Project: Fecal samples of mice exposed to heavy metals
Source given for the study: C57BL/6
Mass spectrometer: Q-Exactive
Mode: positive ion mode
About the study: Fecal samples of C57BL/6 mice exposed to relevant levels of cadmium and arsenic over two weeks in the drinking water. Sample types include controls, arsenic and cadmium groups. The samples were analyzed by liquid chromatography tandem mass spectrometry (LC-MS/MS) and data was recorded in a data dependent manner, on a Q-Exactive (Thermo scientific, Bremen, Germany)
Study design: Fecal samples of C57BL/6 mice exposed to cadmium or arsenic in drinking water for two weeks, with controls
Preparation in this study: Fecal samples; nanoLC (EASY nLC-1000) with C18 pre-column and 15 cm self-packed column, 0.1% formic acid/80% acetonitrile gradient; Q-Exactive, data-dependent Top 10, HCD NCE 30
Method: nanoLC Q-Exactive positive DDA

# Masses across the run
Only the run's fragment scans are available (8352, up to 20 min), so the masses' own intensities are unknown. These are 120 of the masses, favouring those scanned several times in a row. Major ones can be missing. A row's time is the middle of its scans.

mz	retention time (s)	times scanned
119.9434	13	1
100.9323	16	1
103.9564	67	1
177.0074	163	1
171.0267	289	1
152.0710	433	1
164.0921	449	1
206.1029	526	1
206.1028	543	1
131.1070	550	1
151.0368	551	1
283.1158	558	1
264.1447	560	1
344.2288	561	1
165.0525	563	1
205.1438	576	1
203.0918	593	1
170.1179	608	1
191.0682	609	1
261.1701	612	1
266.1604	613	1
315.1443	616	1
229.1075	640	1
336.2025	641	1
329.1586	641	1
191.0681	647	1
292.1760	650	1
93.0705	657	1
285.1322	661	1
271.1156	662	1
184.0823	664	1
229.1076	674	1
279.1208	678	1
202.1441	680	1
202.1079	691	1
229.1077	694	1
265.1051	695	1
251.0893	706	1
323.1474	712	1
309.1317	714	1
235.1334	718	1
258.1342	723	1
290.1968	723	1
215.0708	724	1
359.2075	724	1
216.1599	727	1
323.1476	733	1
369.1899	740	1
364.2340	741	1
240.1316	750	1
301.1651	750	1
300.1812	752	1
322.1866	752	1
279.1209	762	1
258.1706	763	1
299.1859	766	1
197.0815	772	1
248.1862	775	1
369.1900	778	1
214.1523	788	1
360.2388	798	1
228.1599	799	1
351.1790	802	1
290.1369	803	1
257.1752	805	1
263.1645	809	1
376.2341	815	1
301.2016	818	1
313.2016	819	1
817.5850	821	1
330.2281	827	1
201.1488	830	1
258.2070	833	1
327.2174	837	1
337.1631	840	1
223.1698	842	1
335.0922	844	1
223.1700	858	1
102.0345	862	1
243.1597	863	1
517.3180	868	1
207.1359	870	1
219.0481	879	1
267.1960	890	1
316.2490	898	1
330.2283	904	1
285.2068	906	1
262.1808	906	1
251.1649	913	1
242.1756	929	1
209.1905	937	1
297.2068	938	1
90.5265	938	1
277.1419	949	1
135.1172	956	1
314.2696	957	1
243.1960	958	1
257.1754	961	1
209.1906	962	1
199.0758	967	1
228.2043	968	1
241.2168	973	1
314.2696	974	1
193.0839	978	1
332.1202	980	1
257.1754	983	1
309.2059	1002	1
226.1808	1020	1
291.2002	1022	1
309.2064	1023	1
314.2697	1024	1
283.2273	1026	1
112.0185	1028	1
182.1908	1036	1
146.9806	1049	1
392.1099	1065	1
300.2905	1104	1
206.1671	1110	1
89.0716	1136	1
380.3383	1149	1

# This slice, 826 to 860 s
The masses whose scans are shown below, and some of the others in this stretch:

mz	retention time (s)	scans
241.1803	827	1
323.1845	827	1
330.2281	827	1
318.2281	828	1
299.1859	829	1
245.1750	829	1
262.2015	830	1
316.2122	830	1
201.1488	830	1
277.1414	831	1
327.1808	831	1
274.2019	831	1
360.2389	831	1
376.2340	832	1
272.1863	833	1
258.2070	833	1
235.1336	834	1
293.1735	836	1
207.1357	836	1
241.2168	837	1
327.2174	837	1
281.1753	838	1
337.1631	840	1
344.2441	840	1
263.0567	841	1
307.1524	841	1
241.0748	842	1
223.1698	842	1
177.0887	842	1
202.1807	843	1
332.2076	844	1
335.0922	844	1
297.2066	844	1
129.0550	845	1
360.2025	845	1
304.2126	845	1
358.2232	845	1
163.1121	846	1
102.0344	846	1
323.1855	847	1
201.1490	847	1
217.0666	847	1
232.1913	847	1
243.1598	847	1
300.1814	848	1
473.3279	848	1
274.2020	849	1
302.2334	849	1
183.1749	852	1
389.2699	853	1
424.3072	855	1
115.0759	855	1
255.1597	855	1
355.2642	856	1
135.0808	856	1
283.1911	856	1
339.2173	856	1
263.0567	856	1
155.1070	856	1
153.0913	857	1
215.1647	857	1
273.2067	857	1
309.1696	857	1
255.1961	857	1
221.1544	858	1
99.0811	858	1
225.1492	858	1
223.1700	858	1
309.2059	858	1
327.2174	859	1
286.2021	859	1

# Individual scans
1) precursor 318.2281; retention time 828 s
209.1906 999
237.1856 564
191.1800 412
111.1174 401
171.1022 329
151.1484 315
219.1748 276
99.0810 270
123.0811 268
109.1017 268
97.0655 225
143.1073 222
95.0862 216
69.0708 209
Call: C16H32NO5+; most likely C16H28O5 as [M+NH4]+. No structure assigned. Confidence 0.96.
Peak formulas, by exact mass: 69.0708 C5H9+; 95.0862 C7H11+; 97.0655 C6H9O+; 99.0810 C6H11O+; 109.1017 C8H13+; 111.1174 C8H15+; 143.1073 C8H15O2+ loss of C8H17NO3; 151.1484 C11H19+ loss of C5H13NO5; 171.1022 C9H15O3+ loss of C7H17NO2; 191.1800 C14H23+; 209.1906 C14H25O+ loss of C2H7NO4; 219.1748 C15H23O+; 237.1856 C15H25O2+

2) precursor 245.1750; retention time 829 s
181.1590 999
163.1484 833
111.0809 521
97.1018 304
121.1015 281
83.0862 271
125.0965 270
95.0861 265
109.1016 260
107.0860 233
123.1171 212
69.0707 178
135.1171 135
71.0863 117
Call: [M+H]+ of C13H24O4. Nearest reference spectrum Brassylic acid, O=C(O)CCCCCCCCCCCC(=O)O; the fit is partial, so an isomer is as likely. In shorthand, FA 13:1;O2. Chain, branch and double-bond positions are not determined. Belongs to Lipids and lipid-like molecules > Fatty Acyls.
Peak formulas, by exact mass: 69.0707 C5H9+ loss of C8H16O4; 71.0863 C5H11+ loss of C8H14O4; 83.0862 C6H11+ loss of C7H14O4; 95.0861 C7H11+ loss of C6H14O4; 97.1018 C7H13+ loss of C6H12O4; 107.0860 C8H11+; 109.1016 C8H13+ loss of C5H12O4; 111.0809 C7H11O+ loss of C6H14O3; 121.1015 C9H13+; 123.1171 C9H15+ loss of C4H10O4; 125.0965 C8H13O+ loss of C5H12O3; 135.1171 C10H15+; 163.1484 C12H19+; 181.1590 C12H21O+ loss of CH2O2 + H2O

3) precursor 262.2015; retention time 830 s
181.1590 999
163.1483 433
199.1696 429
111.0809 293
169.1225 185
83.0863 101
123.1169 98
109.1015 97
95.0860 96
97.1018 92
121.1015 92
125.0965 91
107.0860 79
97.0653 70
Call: Elutes with scan 2, and the two masses fit one molecule, C13H24O4, as [M+H]+ there and [M+NH4]+ here. So this ion is probably C13H28NO4+.
Peak formulas, by exact mass: 83.0863 C6H11+ loss of C7H17NO4; 95.0860 C7H11+; 97.0653 C6H9O+; 97.1018 C7H13+ loss of C6H15NO4; 107.0860 C8H11+; 109.1015 C8H13+; 111.0809 C7H11O+; 121.1015 C9H13+; 123.1169 C9H15+; 125.0965 C8H13O+; 163.1483 C12H19+; 169.1225 C10H17O2+; 181.1590 C12H21O+; 199.1696 C12H23O2+ loss of CH5NO2

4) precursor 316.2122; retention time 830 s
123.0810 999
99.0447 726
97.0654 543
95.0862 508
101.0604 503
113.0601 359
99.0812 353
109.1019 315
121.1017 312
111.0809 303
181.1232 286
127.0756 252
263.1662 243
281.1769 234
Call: C16H30NO5+; most likely C16H26O5 as [M+NH4]+. No structure assigned. Confidence 0.97.
Peak formulas, by exact mass: 95.0862 C7H11+; 97.0654 C6H9O+; 99.0447 C5H7O2+; 99.0812 C6H11O+; 101.0604 C5H9O2+; 109.1019 C8H13+; 111.0809 C7H11O+; 113.0601 C6H9O2+; 121.1017 C9H13+ loss of C7H17NO5; 127.0756 C7H11O2+ loss of C9H19NO3; 181.1232 C11H17O2+ loss of C5H13NO3; 263.1662 C16H23O3+ loss of 2 H2O + NH3; 281.1769 C16H25O4+ loss of H2O + NH3

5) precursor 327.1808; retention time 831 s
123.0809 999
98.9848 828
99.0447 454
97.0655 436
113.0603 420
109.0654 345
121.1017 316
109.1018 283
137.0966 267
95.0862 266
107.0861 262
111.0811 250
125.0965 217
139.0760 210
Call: Composition C17H27O6+; not identified further. This ion alone may not settle the call. Confidence 0.92.
Peak formulas, by exact mass: 95.0862 C7H11+; 97.0655 C6H9O+; 99.0447 C5H7O2+; 107.0861 C8H11+; 109.0654 C7H9O+; 109.1018 C8H13+; 111.0811 C7H11O+; 113.0603 C6H9O2+; 121.1017 C9H13+; 125.0965 C8H13O+; 137.0966 C9H13O+ loss of C8H14O5; 139.0760 C8H11O2+ loss of C9H16O4

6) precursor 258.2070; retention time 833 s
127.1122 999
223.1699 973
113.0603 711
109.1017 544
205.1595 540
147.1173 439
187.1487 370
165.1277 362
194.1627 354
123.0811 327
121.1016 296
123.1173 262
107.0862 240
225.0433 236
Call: C14H28NO3+; most likely C14H24O3 as [M+NH4]+. No structure assigned. Confidence 0.99.
Peak formulas, by exact mass: 107.0862 C8H11+; 109.1017 C8H13+ loss of C6H15NO3; 113.0603 C6H9O2+ loss of C8H19NO; 121.1016 C9H13+; 123.1173 C9H15+ loss of C5H13NO3; 127.1122 C8H15O+ loss of C6H13NO2; 147.1173 C11H15+; 165.1277 C11H17O+; 187.1487 C14H19+; 205.1595 C14H21O+ loss of 2 H2O + NH3; 223.1699 C14H23O2+ loss of H2O + NH3

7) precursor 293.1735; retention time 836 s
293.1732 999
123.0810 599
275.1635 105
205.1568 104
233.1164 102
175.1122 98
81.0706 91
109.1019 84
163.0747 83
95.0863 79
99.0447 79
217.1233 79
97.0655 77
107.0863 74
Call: Composition C15H26NaO4+; not identified further. This ion alone may not settle the call. Confidence 0.98.
Peak formulas, by exact mass: 81.0706 C6H9+; 95.0863 C7H11+ loss of C8H15NaO4; 97.0655 C6H9O+ loss of C9H17NaO3; 99.0447 C5H7O2+ loss of C10H19NaO2; 107.0863 C8H11+ loss of C7H15NaO4; 109.1019 C8H13+ loss of C7H13NaO4; 163.0747 C8H12NaO2+ loss of C7H14O2; 175.1122 C12H15O+; 205.1568 C12H22NaO+ loss of C3H4O3; 233.1164 C12H18NaO3+ loss of C3H8O; 275.1635 C15H24NaO3+ loss of H2O; 293.1732 C15H26NaO4+ precursor

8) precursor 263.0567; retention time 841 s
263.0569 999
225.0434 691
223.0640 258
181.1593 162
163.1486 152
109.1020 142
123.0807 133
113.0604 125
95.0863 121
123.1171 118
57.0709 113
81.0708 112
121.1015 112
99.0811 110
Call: Fragments with one fitting formula: 121.1015 C9H13+, 57.0709 C4H9+. No formula scored well. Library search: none.

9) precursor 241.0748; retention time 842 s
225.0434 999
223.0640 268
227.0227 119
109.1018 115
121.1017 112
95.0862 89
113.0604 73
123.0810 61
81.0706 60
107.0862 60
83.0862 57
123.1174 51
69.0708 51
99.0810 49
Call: Reads as siloxane background ion. Confidence 0.95.

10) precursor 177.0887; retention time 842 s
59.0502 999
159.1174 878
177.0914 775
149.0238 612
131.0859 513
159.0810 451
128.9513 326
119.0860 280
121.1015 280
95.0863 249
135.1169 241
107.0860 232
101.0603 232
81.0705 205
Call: Tentative composition C9H14NaO2+. This ion alone may not settle the call.

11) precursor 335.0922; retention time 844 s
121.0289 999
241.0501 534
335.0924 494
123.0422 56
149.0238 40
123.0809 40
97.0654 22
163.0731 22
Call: C20H15O5+; most likely C20H14O5 as [M+H]+. No structure assigned. Confidence 0.83.
Candidates for C20H14O5 [M+H]+, with the chance of each: O=C(c1ccc(O)cc1)c1ccc(O)c(C(=O)c2ccc(O)cc2)c1, p=0.18; 7-hydroxy-3,3-bis(4-hydroxyphenyl)-2-benzofuran-1-one, O=C1OC(c2ccc(O)cc2)(c2ccc(O)cc2)c2cccc(O)c21, p=0.05; 4-hydroxy-3,3-bis(4-hydroxyphenyl)-2-benzofuran-1-one, O=C1OC(c2ccc(O)cc2)(c2ccc(O)cc2)c2c(O)cccc21, p=0.05; O=C(c1ccc(O)cc1)c1cc(O)cc(C(=O)c2ccc(O)cc2)c1, p=0.04; other, p=0.68
Peak formulas, by exact mass: 121.0289 C7H5O2+; 241.0501 C14H9O4+ loss of C6H6O; 335.0924 C20H15O5+ precursor

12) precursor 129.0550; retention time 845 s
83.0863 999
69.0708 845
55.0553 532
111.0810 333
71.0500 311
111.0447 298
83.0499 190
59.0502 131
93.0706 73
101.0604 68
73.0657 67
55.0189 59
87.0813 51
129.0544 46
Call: C6H9O3+; most likely C6H8O3 as [M+H]+. No structure assigned. Confidence 0.82.
Peak formulas, by exact mass: 55.0189 C3H3O+ loss of C3H6O2; 55.0553 C4H7+ loss of C2H2O3; 59.0502 C3H7O+ loss of C3H2O2; 71.0500 C4H7O+ loss of C2H2O2; 73.0657 C4H9O+ loss of C2O2; 83.0499 C5H7O+ loss of CH2O2; 101.0604 C5H9O2+ loss of CO; 111.0447 C6H7O2+ loss of H2O; 129.0544 C6H9O3+ precursor

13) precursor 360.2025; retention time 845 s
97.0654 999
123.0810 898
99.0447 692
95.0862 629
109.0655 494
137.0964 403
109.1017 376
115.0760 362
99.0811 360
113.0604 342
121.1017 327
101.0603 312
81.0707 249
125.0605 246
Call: C17H30NO7+; most likely C17H26O7 as [M+NH4]+. No structure assigned. Confidence 0.78.
Peak formulas, by exact mass: 81.0707 C6H9+; 95.0862 C7H11+; 97.0654 C6H9O+; 99.0447 C5H7O2+; 99.0811 C6H11O+; 101.0603 C5H9O2+; 109.0655 C7H9O+; 109.1017 C8H13+; 113.0604 C6H9O2+; 115.0760 C6H11O2+; 121.1017 C9H13+; 125.0605 C7H9O2+; 137.0964 C9H13O+

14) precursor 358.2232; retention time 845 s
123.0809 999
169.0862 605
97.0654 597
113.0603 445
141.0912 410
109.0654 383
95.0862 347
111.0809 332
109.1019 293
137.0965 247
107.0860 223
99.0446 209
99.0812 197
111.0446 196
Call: C18H32NO6+; most likely C18H28O6 as [M+NH4]+. No structure assigned. Confidence 0.77.
Peak formulas, by exact mass: 95.0862 C7H11+; 97.0654 C6H9O+; 99.0446 C5H7O2+; 99.0812 C6H11O+; 107.0860 C8H11+; 109.0654 C7H9O+; 109.1019 C8H13+; 111.0446 C6H7O2+; 111.0809 C7H11O+; 113.0603 C6H9O2+; 137.0965 C9H13O+; 141.0912 C8H13O2+; 169.0862 C9H13O3+ loss of C9H19NO3

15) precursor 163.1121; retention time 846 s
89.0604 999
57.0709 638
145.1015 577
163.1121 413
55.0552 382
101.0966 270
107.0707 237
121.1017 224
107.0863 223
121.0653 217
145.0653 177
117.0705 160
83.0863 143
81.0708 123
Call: Composition C11H15O+; not identified further. Confidence 0.97.
Peak formulas, by exact mass: 55.0552 C4H7+ loss of C7H8O; 57.0709 C4H9+ loss of C7H6O; 81.0708 C6H9+ loss of C5H6O; 83.0863 C6H11+ loss of C5H4O; 107.0863 C8H11+ loss of C3H4O; 117.0705 C9H9+ loss of C2H6O; 121.0653 C8H9O+ loss of C3H6; 121.1017 C9H13+ loss of C2H2O; 145.1015 C11H13+ loss of H2O; 163.1121 C11H15O+ precursor

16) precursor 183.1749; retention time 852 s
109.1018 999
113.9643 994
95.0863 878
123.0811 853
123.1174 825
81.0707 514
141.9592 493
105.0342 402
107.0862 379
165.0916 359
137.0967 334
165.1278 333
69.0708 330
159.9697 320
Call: C12H23O+; most likely C12H22O as [M+H]+. No structure assigned.

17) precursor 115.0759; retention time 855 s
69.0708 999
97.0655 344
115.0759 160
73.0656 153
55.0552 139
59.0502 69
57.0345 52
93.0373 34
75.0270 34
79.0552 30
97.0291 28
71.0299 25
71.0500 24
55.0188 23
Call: Composition C6H11O2+; not identified further. Confidence 1.00. Class: Lactones.
Peak formulas, by exact mass: 55.0552 C4H7+ loss of C2H4O2; 57.0345 C3H5O+ loss of C3H6O; 59.0502 C3H7O+ loss of C3H4O; 69.0708 C5H9+ loss of CH2O2; 73.0656 C4H9O+ loss of C2H2O; 97.0655 C6H9O+ loss of H2O; 115.0759 C6H11O2+ precursor

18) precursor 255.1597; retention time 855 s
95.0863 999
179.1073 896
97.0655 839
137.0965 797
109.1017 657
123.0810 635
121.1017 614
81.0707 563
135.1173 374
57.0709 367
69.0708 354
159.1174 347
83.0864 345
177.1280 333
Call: Composition C14H23O4+; not identified further. Confidence 0.99.
Peak formulas, by exact mass: 57.0709 C4H9+ loss of C10H14O4; 69.0708 C5H9+ loss of C9H14O4; 81.0707 C6H9+ loss of C8H14O4; 83.0864 C6H11+ loss of C8H12O4; 95.0863 C7H11+ loss of C7H12O4; 97.0655 C6H9O+ loss of C8H14O3; 109.1017 C8H13+ loss of C6H10O4; 121.1017 C9H13+ loss of C5H10O4; 135.1173 C10H15+ loss of C4H8O4; 137.0965 C9H13O+ loss of C5H10O3; 159.1174 C12H15+; 177.1280 C12H17O+ loss of C2H6O3; 179.1073 C11H15O2+ loss of C3H8O2

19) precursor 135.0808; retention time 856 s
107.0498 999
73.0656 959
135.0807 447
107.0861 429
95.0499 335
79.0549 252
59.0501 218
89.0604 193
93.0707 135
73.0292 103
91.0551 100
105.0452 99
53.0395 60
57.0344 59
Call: Composition C9H11O+; not identified further. Confidence 1.00.
Peak formulas, by exact mass: 53.0395 C4H5+ loss of C5H6O; 57.0344 C3H5O+ loss of C6H6; 59.0501 C3H7O+ loss of C6H4; 79.0549 C6H7+ loss of C3H4O; 91.0551 C7H7+ loss of C2H4O; 93.0707 C7H9+ loss of C2H2O; 95.0499 C6H7O+ loss of C3H4; 107.0498 C7H7O+ loss of C2H4; 107.0861 C8H11+ loss of CO; 135.0807 C9H11O+ precursor

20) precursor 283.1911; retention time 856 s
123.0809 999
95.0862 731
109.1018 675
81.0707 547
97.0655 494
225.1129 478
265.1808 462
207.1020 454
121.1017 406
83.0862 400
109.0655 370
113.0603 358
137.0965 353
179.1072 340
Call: Composition C16H27O4+; not identified further. Confidence 0.99.
Peak formulas, by exact mass: 81.0707 C6H9+; 83.0862 C6H11+; 95.0862 C7H11+ loss of C9H16O4; 97.0655 C6H9O+ loss of C10H18O3; 109.0655 C7H9O+ loss of C9H18O3; 109.1018 C8H13+ loss of C8H14O4; 113.0603 C6H9O2+ loss of C10H18O2; 121.1017 C9H13+ loss of C7H14O4; 137.0965 C9H13O+ loss of C7H14O3; 179.1072 C11H15O2+ loss of C5H12O2; 225.1129 C12H17O4+ loss of C4H10; 265.1808 C16H25O3+ loss of H2O

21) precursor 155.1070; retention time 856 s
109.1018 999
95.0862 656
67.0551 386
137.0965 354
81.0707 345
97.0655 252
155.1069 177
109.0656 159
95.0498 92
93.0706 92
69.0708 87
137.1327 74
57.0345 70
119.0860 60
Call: Composition C9H15O2+; not identified further. Confidence 1.00.
Peak formulas, by exact mass: 57.0345 C3H5O+ loss of C6H10O; 67.0551 C5H7+ loss of C4H8O2; 69.0708 C5H9+ loss of C4H6O2; 81.0707 C6H9+ loss of C3H6O2; 93.0706 C7H9+ loss of C2H6O2; 95.0498 C6H7O+ loss of C3H8O; 95.0862 C7H11+ loss of C2H4O2; 97.0655 C6H9O+ loss of C3H6O; 109.0656 C7H9O+ loss of C2H6O; 109.1018 C8H13+ loss of CH2O2; 119.0860 C9H11+ loss of 2 H2O; 137.0965 C9H13O+ loss of H2O; 155.1069 C9H15O2+ precursor

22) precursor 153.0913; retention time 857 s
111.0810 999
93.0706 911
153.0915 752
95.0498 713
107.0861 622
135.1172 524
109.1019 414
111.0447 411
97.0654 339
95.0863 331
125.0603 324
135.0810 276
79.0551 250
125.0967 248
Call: Composition C9H13O2+; not identified further. Confidence 1.00.
Peak formulas, by exact mass: 79.0551 C6H7+ loss of C3H6O2; 93.0706 C7H9+ loss of C2H4O2; 95.0498 C6H7O+ loss of C3H6O; 95.0863 C7H11+ loss of C2H2O2; 97.0654 C6H9O+ loss of C3H4O; 107.0861 C8H11+ loss of CH2O2; 109.1019 C8H13+ loss of CO2; 111.0447 C6H7O2+ loss of C3H6; 111.0810 C7H11O+ loss of C2H2O; 125.0603 C7H9O2+ loss of C2H4; 125.0967 C8H13O+ loss of CO; 135.0810 C9H11O+ loss of H2O; 153.0915 C9H13O2+ precursor

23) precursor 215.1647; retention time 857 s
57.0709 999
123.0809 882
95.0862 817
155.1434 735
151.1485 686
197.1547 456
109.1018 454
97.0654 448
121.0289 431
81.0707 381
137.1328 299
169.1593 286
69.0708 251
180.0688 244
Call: C12H23O3+; most likely C12H22O3 as [M+H]+. No structure assigned. Confidence 0.99.
Candidates for C12H22O3 [M+H]+, with the chance of each: CCCCCCCC(=O)OCC=CCO (in silico), p=0.13; 5-oxododecanoic Acid, CCCCCCCC(=O)CCCC(=O)O, p=0.04; other, p=0.83
Peak formulas, by exact mass: 57.0709 C4H9+ loss of C8H14O3; 69.0708 C5H9+ loss of C7H14O3; 81.0707 C6H9+ loss of C6H14O3; 95.0862 C7H11+ loss of C5H12O3; 97.0654 C6H9O+ loss of C6H14O2; 109.1018 C8H13+ loss of C4H10O3; 137.1328 C10H17+ loss of C2H6O3; 151.1485 C11H19+ loss of CH2O2 + H2O; 155.1434 C10H19O+ loss of C2H4O2; 169.1593 C11H21O+ loss of CH2O2; 197.1547 C12H21O2+ loss of H2O

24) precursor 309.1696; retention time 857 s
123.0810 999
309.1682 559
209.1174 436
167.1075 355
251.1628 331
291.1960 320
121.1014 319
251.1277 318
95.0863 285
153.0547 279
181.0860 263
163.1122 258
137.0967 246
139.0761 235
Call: Tentative composition C15H26NaO5+. This ion alone may not settle the call. Confidence 0.86.
Peak formulas, by exact mass: 95.0863 C7H11+; 121.1014 C9H13+ loss of C6H13NaO5; 137.0967 C9H13O+ loss of C6H13NaO4; 139.0761 C8H11O2+ loss of C7H15NaO3; 153.0547 C8H9O3+; 163.1122 C11H15O+; 167.1075 C10H15O2+ loss of C5H11NaO3; 251.1277 C12H20NaO4+ loss of C3H6O; 251.1628 C13H24NaO3+ loss of C2H2O2; 309.1682 C15H26NaO5+ precursor

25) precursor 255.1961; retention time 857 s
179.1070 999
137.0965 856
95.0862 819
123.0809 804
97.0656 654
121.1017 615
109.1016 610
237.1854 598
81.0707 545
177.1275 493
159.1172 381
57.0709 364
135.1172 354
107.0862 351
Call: C15H27O3+; most likely C15H26O3 as [M+H]+. No structure assigned. Confidence 0.79.
Peak formulas, by exact mass: 57.0709 C4H9+ loss of C11H18O3; 81.0707 C6H9+ loss of C9H18O3; 95.0862 C7H11+ loss of C8H16O3; 97.0656 C6H9O+ loss of C9H18O2; 107.0862 C8H11+ loss of C7H16O3; 109.1016 C8H13+ loss of C7H14O3; 121.1017 C9H13+ loss of C6H14O3; 135.1172 C10H15+ loss of C5H12O3; 137.0965 C9H13O+ loss of C6H14O2; 159.1172 C12H15+; 237.1854 C15H25O2+ loss of H2O

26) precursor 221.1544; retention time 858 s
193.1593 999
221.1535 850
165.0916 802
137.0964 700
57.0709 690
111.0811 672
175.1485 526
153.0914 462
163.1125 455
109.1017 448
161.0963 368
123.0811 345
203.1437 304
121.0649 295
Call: Composition C14H21O2+; not identified further. Confidence 1.00.
Peak formulas, by exact mass: 57.0709 C4H9+ loss of C10H12O2; 109.1017 C8H13+ loss of C6H8O2; 111.0811 C7H11O+ loss of C7H10O; 121.0649 C8H9O+ loss of C6H12O; 137.0964 C9H13O+ loss of C5H8O; 153.0914 C9H13O2+ loss of C5H8; 161.0963 C11H13O+ loss of C3H8O; 163.1125 C11H15O+ loss of C3H6O; 165.0916 C10H13O2+ loss of C4H8; 175.1485 C13H19+ loss of CH2O2; 193.1593 C13H21O+ loss of CO; 203.1437 C14H19O+ loss of H2O; 221.1535 C14H21O2+ precursor

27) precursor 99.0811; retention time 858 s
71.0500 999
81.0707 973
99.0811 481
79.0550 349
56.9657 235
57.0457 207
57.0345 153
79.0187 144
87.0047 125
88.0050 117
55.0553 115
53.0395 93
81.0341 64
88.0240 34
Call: Composition C6H11O+; not identified further. Confidence 0.92.
Peak formulas, by exact mass: 53.0395 C4H5+ loss of C2H6O; 55.0553 C4H7+ loss of C2H4O; 57.0345 C3H5O+ loss of C3H6; 71.0500 C4H7O+ loss of C2H4; 81.0707 C6H9+ loss of H2O; 99.0811 C6H11O+ precursor

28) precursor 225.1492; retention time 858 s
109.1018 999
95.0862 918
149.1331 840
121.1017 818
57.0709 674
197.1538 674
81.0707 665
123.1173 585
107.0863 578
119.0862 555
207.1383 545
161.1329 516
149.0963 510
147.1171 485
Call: Composition C13H21O3+; not identified further. Confidence 1.00.
Peak formulas, by exact mass: 57.0709 C4H9+ loss of C9H12O3; 81.0707 C6H9+ loss of C7H12O3; 95.0862 C7H11+ loss of C6H10O3; 107.0863 C8H11+ loss of C5H10O3; 109.1018 C8H13+ loss of C5H8O3; 119.0862 C9H11+ loss of C4H10O3; 121.1017 C9H13+ loss of C4H8O3; 123.1173 C9H15+ loss of C4H6O3; 147.1171 C11H15+ loss of C2H6O3; 149.0963 C10H13O+ loss of C3H8O2; 149.1331 C11H17+ loss of C2H4O3; 161.1329 C12H17+ loss of CH2O2 + H2O; 197.1538 C12H21O2+ loss of CO; 207.1383 C13H19O2+ loss of H2O

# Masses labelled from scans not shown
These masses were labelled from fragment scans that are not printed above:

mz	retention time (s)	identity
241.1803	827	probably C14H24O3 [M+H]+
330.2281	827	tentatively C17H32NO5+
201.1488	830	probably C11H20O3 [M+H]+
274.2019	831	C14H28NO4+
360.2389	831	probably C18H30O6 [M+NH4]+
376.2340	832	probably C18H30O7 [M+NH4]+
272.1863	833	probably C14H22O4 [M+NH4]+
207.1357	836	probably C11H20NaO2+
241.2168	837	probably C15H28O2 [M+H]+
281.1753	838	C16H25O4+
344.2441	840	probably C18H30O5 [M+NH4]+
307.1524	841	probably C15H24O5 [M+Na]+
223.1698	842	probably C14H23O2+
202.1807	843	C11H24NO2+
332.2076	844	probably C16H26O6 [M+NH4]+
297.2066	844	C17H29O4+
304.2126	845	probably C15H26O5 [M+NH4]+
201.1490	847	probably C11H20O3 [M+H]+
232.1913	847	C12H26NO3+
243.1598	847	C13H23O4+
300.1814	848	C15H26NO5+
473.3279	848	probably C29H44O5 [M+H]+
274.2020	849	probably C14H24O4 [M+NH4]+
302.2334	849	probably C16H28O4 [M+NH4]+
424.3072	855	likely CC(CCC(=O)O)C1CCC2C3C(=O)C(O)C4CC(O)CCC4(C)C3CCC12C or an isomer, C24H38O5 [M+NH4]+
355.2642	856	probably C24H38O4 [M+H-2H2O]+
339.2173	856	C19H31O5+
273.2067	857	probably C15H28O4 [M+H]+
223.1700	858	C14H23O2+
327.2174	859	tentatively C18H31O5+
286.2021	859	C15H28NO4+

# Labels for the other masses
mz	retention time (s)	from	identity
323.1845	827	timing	probably [M+Na]+ of the molecule that gives 318.2281 (C16H28O5)
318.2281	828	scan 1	probably C16H28O5 [M+NH4]+
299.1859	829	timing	probably [M+H]+ of the molecule that gives 316.2122 (C16H26O5)
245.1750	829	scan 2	tentatively Brassylic acid or an isomer, C13H24O4 [M+H]+, usually a lab contaminant
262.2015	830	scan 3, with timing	probably [M+NH4]+ of the molecule that gives 245.1750 (tentatively Brassylic acid or an isomer), usually a lab contaminant
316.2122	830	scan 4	probably C16H26O5 [M+NH4]+
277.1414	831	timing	probably [M+Na]+ of the molecule that gives 272.1863 (C14H22O4)
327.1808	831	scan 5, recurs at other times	probably C17H27O6+ (perhaps background, or a peak's tail)
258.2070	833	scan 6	probably C14H24O3 [M+NH4]+
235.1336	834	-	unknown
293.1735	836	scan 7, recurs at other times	probably C15H26NaO4+ (perhaps background, or a peak's tail)
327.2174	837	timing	probably [M+H]+ of the molecule that gives 344.2441 (C18H30O5)
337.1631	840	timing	probably [M+Na]+ of the molecule that gives 332.2076 (C16H26O6)
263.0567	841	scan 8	unknown
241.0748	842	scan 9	probably a siloxane background ion
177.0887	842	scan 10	tentatively C9H14NaO2+
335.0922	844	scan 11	probably C20H14O5 [M+H]+
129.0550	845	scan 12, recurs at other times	probably C6H8O3 [M+H]+ (perhaps background, or a peak's tail)
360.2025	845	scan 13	probably C17H26O7 [M+NH4]+
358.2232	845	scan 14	probably C18H28O6 [M+NH4]+
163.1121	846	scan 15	C11H15O+
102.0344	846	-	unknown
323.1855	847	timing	probably [M+H-H2O]+ of the molecule that gives 358.2232 (C18H28O6)
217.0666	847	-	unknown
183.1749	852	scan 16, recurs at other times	probably C12H22O [M+H]+ (perhaps background, or a peak's tail)
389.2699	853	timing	probably [M+H-H2O]+ of the molecule that gives 424.3072 (C24H38O5)
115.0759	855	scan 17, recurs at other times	C6H11O2+ (perhaps background, or a peak's tail)
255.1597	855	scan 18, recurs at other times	C14H23O4+ (perhaps background, or a peak's tail)
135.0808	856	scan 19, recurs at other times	C9H11O+ (perhaps background, or a peak's tail)
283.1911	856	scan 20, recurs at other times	C16H27O4+ (perhaps background, or a peak's tail)
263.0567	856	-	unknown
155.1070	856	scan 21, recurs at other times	C9H15O2+ (perhaps background, or a peak's tail)
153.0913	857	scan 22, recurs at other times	C9H13O2+ (perhaps background, or a peak's tail)
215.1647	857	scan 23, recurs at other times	probably C12H22O3 [M+H]+ (perhaps background, or a peak's tail)
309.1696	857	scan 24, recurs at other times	tentatively C15H26NaO5+ (perhaps background, or a peak's tail)
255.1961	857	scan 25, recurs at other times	probably C15H26O3 [M+H]+ (perhaps background, or a peak's tail)
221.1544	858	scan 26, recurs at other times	C14H21O2+ (perhaps background, or a peak's tail)
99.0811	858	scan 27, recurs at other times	C6H11O+ (perhaps background, or a peak's tail)
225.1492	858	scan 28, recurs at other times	C13H21O3+ (perhaps background, or a peak's tail)
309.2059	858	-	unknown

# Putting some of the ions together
- At 828 s, 2 masses probably come from one molecule, C16H28O5: 318.2281 [M+NH4]+ and 323.1845 [M+Na]+.
- At 829 s, 2 masses probably come from one molecule, tentatively Brassylic acid or an isomer (C13H24O4), usually a lab contaminant: 245.1750 [M+H]+ and 262.2015 [M+NH4]+.
- At 830 s, 2 masses probably come from one molecule, C16H26O5: 316.2122 [M+NH4]+ and 299.1859 [M+H]+.
- At 833 s, 2 masses probably come from one molecule, C14H22O4: 272.1863 [M+NH4]+ and 277.1414 [M+Na]+.
- At 840 s, 2 masses probably come from one molecule, C18H30O5: 344.2441 [M+NH4]+ and 327.2174 [M+H]+.
- At 844 s, 2 masses probably come from one molecule, C16H26O6: 332.2076 [M+NH4]+ and 337.1631 [M+Na]+.
- At 845 s, 2 masses probably come from one molecule, C18H28O6: 358.2232 [M+NH4]+ and 323.1855 [M+H-H2O]+.
- At 855 s, 2 masses probably come from one molecule, likely CC(CCC(=O)O)C1CCC2C3C(=O)C(O)C4CC(O)CCC4(C)C3CCC12C or an isomer (C24H38O5): 424.3072 [M+NH4]+ and 389.2699 [M+H-H2O]+.